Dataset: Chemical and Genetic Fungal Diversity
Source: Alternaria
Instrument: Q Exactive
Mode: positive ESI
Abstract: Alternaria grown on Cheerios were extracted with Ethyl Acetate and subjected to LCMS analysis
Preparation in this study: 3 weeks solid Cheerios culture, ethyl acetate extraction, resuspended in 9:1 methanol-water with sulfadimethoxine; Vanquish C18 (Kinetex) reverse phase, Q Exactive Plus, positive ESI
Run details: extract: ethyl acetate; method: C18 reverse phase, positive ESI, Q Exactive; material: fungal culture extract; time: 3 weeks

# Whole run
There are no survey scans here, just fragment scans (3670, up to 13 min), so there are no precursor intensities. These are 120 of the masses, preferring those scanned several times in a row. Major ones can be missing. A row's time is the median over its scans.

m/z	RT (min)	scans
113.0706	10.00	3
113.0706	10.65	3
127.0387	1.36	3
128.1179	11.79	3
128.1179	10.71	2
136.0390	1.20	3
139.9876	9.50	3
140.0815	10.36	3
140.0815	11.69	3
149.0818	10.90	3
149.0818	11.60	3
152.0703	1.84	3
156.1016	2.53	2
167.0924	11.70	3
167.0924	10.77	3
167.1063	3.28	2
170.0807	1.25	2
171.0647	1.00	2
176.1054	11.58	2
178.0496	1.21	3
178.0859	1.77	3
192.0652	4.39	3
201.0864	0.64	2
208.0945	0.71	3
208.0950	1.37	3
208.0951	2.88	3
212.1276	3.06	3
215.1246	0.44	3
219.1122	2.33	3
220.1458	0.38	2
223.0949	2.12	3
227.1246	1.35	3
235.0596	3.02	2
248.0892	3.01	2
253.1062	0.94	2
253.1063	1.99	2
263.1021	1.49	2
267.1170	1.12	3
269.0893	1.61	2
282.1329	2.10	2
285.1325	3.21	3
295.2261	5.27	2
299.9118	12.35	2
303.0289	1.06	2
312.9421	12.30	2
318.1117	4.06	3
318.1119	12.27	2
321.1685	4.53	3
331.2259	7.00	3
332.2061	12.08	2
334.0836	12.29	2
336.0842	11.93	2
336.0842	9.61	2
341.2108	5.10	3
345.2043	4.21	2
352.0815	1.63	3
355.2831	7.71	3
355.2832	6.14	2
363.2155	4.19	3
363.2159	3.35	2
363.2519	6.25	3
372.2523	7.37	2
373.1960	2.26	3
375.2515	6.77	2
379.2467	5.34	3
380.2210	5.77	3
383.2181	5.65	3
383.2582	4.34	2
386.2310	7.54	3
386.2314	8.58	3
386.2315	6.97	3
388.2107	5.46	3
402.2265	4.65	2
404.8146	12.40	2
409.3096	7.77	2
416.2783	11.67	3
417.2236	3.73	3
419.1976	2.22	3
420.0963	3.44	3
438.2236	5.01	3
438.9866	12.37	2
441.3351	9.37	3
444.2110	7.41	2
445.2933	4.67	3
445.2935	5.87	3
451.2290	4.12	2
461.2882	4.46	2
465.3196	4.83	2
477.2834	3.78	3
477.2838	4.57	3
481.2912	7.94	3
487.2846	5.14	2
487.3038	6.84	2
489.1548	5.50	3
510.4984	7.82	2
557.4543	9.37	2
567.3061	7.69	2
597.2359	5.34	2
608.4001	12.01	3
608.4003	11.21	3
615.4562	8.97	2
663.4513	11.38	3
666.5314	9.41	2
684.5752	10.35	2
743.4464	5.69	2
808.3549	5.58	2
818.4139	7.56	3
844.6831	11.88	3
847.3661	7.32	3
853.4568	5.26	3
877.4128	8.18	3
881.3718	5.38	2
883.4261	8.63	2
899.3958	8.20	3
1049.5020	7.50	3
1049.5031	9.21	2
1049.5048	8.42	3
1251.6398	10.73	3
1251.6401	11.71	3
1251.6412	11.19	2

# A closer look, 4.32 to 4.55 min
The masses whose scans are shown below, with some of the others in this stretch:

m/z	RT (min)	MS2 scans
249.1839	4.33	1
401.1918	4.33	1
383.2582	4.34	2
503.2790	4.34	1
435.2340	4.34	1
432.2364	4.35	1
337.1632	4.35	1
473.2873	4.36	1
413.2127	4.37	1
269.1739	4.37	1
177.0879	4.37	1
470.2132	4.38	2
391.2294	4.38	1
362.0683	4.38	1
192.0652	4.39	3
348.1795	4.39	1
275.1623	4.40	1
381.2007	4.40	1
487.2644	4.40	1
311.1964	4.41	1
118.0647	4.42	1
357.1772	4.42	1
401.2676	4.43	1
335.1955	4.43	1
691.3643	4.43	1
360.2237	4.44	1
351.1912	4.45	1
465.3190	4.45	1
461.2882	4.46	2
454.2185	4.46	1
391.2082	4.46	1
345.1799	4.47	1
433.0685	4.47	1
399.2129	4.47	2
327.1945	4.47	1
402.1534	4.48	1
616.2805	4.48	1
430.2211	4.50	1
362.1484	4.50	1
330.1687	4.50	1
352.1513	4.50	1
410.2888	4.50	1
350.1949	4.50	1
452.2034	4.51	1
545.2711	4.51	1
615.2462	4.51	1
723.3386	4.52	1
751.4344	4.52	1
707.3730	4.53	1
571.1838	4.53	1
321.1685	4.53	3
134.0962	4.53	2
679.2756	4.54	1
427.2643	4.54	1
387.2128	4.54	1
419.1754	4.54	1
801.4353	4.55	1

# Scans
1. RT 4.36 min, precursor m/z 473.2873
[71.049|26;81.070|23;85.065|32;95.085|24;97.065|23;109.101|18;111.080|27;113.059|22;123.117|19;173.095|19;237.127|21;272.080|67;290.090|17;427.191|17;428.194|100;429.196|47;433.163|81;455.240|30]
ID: The ion is C28H41O6+. A better scan would help confirm this. Estimated probability 0.90.
Assigned peaks:
237.127 C17H17O+
173.095 C12H13O+
123.117 C9H15+
113.059 C6H9O2+
111.080 C7H11O+
109.101 C8H13+
97.065 C6H9O+
95.085 C7H11+
85.065 C5H9O+
81.070 C6H9+
71.049 C4H7O+

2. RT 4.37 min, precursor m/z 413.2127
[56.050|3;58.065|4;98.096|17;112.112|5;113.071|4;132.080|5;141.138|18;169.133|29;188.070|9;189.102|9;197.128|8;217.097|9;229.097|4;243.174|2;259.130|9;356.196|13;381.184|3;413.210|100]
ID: Low-mass fragments fit 169.133 C9H17N2O+, 141.138 C8H17N2+, 132.080 C9H10N+, 113.071 C5H9N2O+, 112.112 C7H14N+, 98.096 C6H12N+, 58.065 C3H8N+, 56.050 C3H6N+.

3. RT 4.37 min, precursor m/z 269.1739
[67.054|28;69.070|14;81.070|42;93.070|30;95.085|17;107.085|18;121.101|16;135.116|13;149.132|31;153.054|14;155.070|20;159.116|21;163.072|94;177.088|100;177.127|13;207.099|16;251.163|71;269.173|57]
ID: Best ion formula, uncertain: C15H25O4+. Estimated probability 0.81.
Assigned peaks:
269.173 precursor
251.163 C15H23O3+
177.127 C12H17O+
159.116 C12H15+
155.070 C8H11O3+
153.054 C8H9O3+
149.132 C11H17+
135.116 C10H15+
107.085 C8H11+
95.085 C7H11+
93.070 C7H9+
81.070 C6H9+
69.070 C5H9+
67.054 C5H7+

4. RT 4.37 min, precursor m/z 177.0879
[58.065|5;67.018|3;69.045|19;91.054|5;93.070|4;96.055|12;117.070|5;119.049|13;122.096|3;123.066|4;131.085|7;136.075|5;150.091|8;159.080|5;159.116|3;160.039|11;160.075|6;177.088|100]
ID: Best ion formula, uncertain: C7H9N6+. A better scan would help confirm this.

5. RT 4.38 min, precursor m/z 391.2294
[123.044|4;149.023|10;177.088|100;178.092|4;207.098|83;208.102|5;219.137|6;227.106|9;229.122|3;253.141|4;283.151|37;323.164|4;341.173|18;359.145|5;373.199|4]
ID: [M+H]+ of C15H30N6O6, probably Hexa(methoxymethyl)melamine, COCN(COC)c1nc(N(COC)COC)nc(N(COC)COC)n1. Estimated probability 0.90.
Ranked candidates for C15H30N6O6 [M+H]+:
Hexa(methoxymethyl)melamine, COCN(COC)c1nc(N(COC)COC)nc(N(COC)COC)n1, p=90%
none of these, p=10%
Assigned peaks:
207.098 C8H11N6O+
177.088 C7H9N6+
149.023 C8H5O3+

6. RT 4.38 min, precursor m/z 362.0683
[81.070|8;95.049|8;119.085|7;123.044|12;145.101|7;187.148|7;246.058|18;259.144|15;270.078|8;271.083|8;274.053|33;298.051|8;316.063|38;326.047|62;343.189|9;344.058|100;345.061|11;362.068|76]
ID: Reads as iron adduct ion (FeC16H20NO5+). Estimated probability 0.55.

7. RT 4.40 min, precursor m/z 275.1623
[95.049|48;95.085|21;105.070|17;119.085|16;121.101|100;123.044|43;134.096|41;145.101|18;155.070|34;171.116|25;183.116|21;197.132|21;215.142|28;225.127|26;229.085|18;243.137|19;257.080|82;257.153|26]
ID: Precursor loses CH4O to 243.137, C2H4O2 to 215.142. Low-mass fragments fit 171.116 C13H15+, 155.070 C8H11O3+, 145.101 C11H13+, 123.044 C7H7O2+, 119.085 C9H11+, 105.070 C8H9+, 95.085 C7H11+, 95.049 C6H7O+.

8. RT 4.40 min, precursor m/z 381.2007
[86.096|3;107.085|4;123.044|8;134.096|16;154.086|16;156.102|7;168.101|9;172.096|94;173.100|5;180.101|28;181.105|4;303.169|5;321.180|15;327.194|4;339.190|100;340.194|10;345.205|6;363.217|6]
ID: Best ion formula, uncertain: C19H29N2O6+. A better scan would help confirm this. Estimated probability 0.72.
Assigned peaks:
339.190 C17H27N2O5+
321.180 C17H25N2O4+
303.169 C17H23N2O3+
180.101 C10H14NO2+
172.096 C8H14NO3+
168.101 C9H14NO2+
156.102 C8H14NO2+
154.086 C8H12NO2+
134.096 C9H12N+
123.044 C7H7O2+

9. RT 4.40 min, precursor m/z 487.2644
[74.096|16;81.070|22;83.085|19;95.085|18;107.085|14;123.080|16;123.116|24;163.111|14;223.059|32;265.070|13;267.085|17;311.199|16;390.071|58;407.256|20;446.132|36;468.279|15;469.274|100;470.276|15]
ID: Best ion formula, uncertain: C26H40NaO7+. A better scan would help confirm this. Estimated probability 0.68.
Assigned peaks:
311.199 C21H27O2+
267.085 C13H15O6+
265.070 C13H13O6+
223.059 C11H11O5+
163.111 C11H15O+
123.116 C9H15+
123.080 C8H11O+
107.085 C8H11+
95.085 C7H11+
83.085 C6H11+
81.070 C6H9+

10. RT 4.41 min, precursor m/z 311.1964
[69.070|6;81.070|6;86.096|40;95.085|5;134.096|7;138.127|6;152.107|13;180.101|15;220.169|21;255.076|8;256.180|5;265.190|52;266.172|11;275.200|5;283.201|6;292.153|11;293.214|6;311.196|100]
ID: Best ion formula, uncertain: C16H27N2O4+. A better scan would help confirm this. Estimated probability 0.77.
Assigned peaks:
311.196 precursor
283.201 C15H27N2O3+
265.190 C15H25N2O2+
220.169 C14H22NO+
180.101 C10H14NO2+
152.107 C9H14NO+
138.127 C9H16N+
134.096 C9H12N+
95.085 C7H11+
86.096 C5H12N+
81.070 C6H9+
69.070 C5H9+

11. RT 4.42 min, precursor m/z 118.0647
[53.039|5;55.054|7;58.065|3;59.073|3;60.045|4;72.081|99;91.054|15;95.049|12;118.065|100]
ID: Best ion formula, uncertain: C8H8N+.

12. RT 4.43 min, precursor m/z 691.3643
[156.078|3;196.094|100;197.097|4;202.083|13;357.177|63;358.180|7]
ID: Best ion formula, uncertain: C36H52N4NaO8+. Estimated probability 0.67.
Assigned peaks:
202.083 C10H13NNaO2+
196.094 C8H15NNaO3+

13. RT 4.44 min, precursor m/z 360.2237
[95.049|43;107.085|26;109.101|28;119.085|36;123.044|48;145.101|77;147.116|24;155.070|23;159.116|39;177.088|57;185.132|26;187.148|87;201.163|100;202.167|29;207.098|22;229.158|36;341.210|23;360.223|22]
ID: The ion is C22H31O4+. The selected precursor is its M+1 isotope peak. Estimated probability 0.96.

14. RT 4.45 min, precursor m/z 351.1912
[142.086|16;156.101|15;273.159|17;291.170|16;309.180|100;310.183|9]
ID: Formula candidates: C18H27N2O5+, score 0.26. Precursor loses C2H2O to 309.180, C2H4O2 to 291.170. Low-mass fragments fit 156.101 C8H14NO2+, 142.086 C7H12NO2+.

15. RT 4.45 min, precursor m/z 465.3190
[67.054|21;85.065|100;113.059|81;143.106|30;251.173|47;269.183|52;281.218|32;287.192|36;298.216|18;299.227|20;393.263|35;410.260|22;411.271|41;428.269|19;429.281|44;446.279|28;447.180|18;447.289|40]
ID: Best ion formula, uncertain: C27H45O6+.

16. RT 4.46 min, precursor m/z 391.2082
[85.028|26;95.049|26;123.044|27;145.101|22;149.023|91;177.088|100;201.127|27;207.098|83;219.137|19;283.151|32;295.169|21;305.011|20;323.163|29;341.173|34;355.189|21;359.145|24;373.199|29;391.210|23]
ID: Reads as calcium adduct ion (CaC16H35N2O6+). Estimated probability 0.51.

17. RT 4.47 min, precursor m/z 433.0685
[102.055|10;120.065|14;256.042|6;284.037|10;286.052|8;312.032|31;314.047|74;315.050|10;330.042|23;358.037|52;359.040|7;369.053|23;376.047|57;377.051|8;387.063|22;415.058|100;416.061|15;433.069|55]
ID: Reads as iron adduct ion (FeC18H21N2O7+). Estimated probability 0.57.

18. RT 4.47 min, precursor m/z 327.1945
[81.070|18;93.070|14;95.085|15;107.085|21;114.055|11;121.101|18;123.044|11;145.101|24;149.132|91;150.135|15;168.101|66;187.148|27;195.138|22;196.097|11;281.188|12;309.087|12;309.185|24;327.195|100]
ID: Precursor loses H2O to 309.185, CH2O2 to 281.188. Low-mass fragments fit 149.132 C11H17+, 145.101 C11H13+, 123.044 C7H7O2+, 114.055 C5H8NO2+, 107.085 C8H11+, 95.085 C7H11+, 93.070 C7H9+, 81.070 C6H9+.

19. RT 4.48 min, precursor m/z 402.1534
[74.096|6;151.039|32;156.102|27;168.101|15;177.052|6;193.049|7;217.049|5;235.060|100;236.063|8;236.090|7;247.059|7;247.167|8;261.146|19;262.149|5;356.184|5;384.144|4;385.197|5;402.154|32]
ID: C21H24NO7+; most likely C21H23NO7 as [M+H]+. No structure assigned. Estimated probability 0.86.
Assigned peaks:
402.154 precursor
384.144 C21H22NO6+
247.059 C13H11O5+
235.060 C12H11O5+
217.049 C12H9O4+
193.049 C10H9O4+
168.101 C9H14NO2+
156.102 C8H14NO2+
151.039 C8H7O3+
74.096 C4H12N+

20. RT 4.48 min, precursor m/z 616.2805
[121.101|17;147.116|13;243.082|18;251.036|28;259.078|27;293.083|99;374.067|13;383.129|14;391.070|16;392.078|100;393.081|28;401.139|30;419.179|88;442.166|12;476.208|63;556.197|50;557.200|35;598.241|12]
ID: Low-mass fragments fit 147.116 C11H15+.

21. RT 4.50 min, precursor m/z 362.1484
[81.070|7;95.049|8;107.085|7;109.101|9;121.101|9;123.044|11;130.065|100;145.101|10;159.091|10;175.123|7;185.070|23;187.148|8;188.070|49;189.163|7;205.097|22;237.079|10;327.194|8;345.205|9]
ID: Tentatively Indole-3-acetyl-L-tryptophan, O=C(Cc1c[nH]c2ccccc12)NC(Cc1c[nH]c2ccccc12)C(=O)O or a related isomer (C21H19N3O3, [M+H]+). Estimated probability 0.53.
Ranked candidates for C21H19N3O3 [M+H]+:
Indole-3-acetyl-L-tryptophan, O=C(Cc1c[nH]c2ccccc12)NC(Cc1c[nH]c2ccccc12)C(=O)O, p=15%
none of these, p=85%
Assigned peaks:
205.097 C11H13N2O2+
188.070 C11H10NO2+
185.070 C11H9N2O+
175.123 C11H15N2+
159.091 C10H11N2+
145.101 C11H13+
130.065 C9H8N+
123.044 C7H7O2+
109.101 C8H13+
107.085 C8H11+
95.049 C6H7O+
81.070 C6H9+

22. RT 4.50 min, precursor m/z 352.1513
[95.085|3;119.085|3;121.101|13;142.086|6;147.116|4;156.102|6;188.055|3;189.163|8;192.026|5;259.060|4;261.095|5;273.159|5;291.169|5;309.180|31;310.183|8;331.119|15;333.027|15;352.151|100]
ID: Best ion formula, uncertain: C19H23NNaO4+.

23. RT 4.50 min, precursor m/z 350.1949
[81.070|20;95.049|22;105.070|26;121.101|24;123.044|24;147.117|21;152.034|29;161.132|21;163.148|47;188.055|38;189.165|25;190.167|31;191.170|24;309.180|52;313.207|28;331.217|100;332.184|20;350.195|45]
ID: C19H28NO5+; most likely C19H27NO5 as [M+H]+. No structure assigned. Estimated probability 0.85.
Assigned peaks:
350.195 precursor
332.184 C19H26NO4+
188.055 C7H10NO5+
163.148 C12H19+
161.132 C12H17+
152.034 C7H6NO3+
147.117 C11H15+
123.044 C7H7O2+
105.070 C8H9+
95.049 C6H7O+
81.070 C6H9+

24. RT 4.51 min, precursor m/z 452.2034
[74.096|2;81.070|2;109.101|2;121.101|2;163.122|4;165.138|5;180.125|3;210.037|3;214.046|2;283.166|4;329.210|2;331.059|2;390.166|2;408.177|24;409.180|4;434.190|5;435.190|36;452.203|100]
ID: The ion is C24H31NNaO6+. This ion alone may not settle the call.

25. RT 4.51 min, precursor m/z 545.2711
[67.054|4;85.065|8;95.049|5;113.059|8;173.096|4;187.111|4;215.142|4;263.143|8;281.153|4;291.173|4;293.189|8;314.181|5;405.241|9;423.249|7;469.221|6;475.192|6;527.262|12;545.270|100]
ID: Formula candidates: C28H42NaO9+, score 0.78. The first would be C28H42O9 as [M+Na]+. Under C28H42NaO9+: fragment formulas: 527.262 C28H40NaO8+, 475.192 C23H32NaO9+, 423.249 C25H36NaO4+, 405.241 C27H33O3+, 293.189 C21H25O+, 291.173 C21H23O+, 281.153 C19H21O2+, 263.143 C19H19O+, 215.142 C15H19O+, 187.111 C13H15O+, 173.096 C12H13O+, 113.059 C6H9O2+, 95.049 C6H7O+, 85.065 C5H9O+, 67.054 C5H7+. Precursor loses H2O to 527.262.

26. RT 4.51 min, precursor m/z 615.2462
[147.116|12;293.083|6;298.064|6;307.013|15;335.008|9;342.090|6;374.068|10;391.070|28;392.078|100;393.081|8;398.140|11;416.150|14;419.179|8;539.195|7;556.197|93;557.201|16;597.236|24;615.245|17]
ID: Formula candidates: C30H39N4O8S+, score 0.22; C38H35N2O6+, score 0.16. Precursor loses H2O to 597.236. Low-mass fragments fit 147.116 C11H15+.

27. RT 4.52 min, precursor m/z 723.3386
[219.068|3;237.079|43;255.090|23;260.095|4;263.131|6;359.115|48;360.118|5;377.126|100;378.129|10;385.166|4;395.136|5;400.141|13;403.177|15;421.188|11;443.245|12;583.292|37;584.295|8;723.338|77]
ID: Formula candidates: C37H55O12S+, score 0.14.

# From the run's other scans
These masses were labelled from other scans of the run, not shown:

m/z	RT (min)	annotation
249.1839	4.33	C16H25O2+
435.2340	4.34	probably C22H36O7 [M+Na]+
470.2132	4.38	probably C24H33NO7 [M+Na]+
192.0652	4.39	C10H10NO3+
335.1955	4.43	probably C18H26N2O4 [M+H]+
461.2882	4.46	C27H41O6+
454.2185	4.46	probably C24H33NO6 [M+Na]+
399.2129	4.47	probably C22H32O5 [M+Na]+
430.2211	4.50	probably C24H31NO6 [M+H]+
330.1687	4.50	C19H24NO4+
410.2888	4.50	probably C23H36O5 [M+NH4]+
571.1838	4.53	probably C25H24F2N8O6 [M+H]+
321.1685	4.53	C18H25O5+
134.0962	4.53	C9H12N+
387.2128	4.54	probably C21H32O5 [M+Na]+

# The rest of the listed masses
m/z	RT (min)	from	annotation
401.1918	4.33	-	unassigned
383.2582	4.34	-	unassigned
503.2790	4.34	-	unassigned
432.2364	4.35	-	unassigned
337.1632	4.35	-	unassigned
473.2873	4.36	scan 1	probably C28H41O6+
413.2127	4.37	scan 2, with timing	probably [M+Na]+ of the molecule that gives 391.2294 (likely Hexa(methoxymethyl)melamine), usually a lab contaminant
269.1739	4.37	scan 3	tentatively C15H25O4+
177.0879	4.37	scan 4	tentatively C7H9N6+
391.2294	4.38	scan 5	likely Hexa(methoxymethyl)melamine, C15H30N6O6 [M+H]+, usually a lab contaminant
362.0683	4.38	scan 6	probably an iron adduct ion
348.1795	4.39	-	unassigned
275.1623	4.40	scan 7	unassigned
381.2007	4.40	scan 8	tentatively C19H29N2O6+
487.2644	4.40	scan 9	tentatively C26H40NaO7+
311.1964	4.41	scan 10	tentatively C16H27N2O4+
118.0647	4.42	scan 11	tentatively C8H8N+
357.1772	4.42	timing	probably [M+Na]+ of the molecule that gives 335.1955 (C18H26N2O4)
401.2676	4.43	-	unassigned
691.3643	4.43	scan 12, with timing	probably [2M+Na]+ of the molecule that gives 335.1955 (C18H26N2O4)
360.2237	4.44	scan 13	perhaps an isotope peak of C22H31O4+
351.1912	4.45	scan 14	unassigned
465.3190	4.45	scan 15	tentatively C27H45O6+
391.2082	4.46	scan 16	probably a calcium adduct ion
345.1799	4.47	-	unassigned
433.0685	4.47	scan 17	probably an iron adduct ion
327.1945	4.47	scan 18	unassigned
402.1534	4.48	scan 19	probably C21H23NO7 [M+H]+
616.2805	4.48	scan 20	unassigned
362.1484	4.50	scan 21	tentatively Indole-3-acetyl-L-tryptophan or an isomer, C21H19N3O3 [M+H]+
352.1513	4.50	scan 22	tentatively C19H23NNaO4+
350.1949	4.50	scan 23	probably C19H27NO5 [M+H]+
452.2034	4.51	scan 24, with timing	probably [M+Na]+ of the molecule that gives 430.2211 (C24H31NO6)
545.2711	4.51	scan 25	unassigned
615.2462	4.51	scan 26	unassigned
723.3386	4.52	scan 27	unassigned
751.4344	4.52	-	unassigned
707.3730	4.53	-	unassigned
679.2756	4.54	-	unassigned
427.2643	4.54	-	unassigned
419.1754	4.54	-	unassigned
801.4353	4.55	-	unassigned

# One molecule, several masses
- At 4.38 min, 2 masses probably come from one molecule, likely Hexa(methoxymethyl)melamine (C15H30N6O6), usually a lab contaminant: 391.2294 [M+H]+ and 413.2127 [M+Na]+.
- At 4.43 min, 3 masses probably come from one molecule, C18H26N2O4: 335.1955 [M+H]+, 357.1772 [M+Na]+ and 691.3643 [2M+Na]+.
- At 4.50 min, 2 masses probably come from one molecule, C24H31NO6: 430.2211 [M+H]+ and 452.2034 [M+Na]+.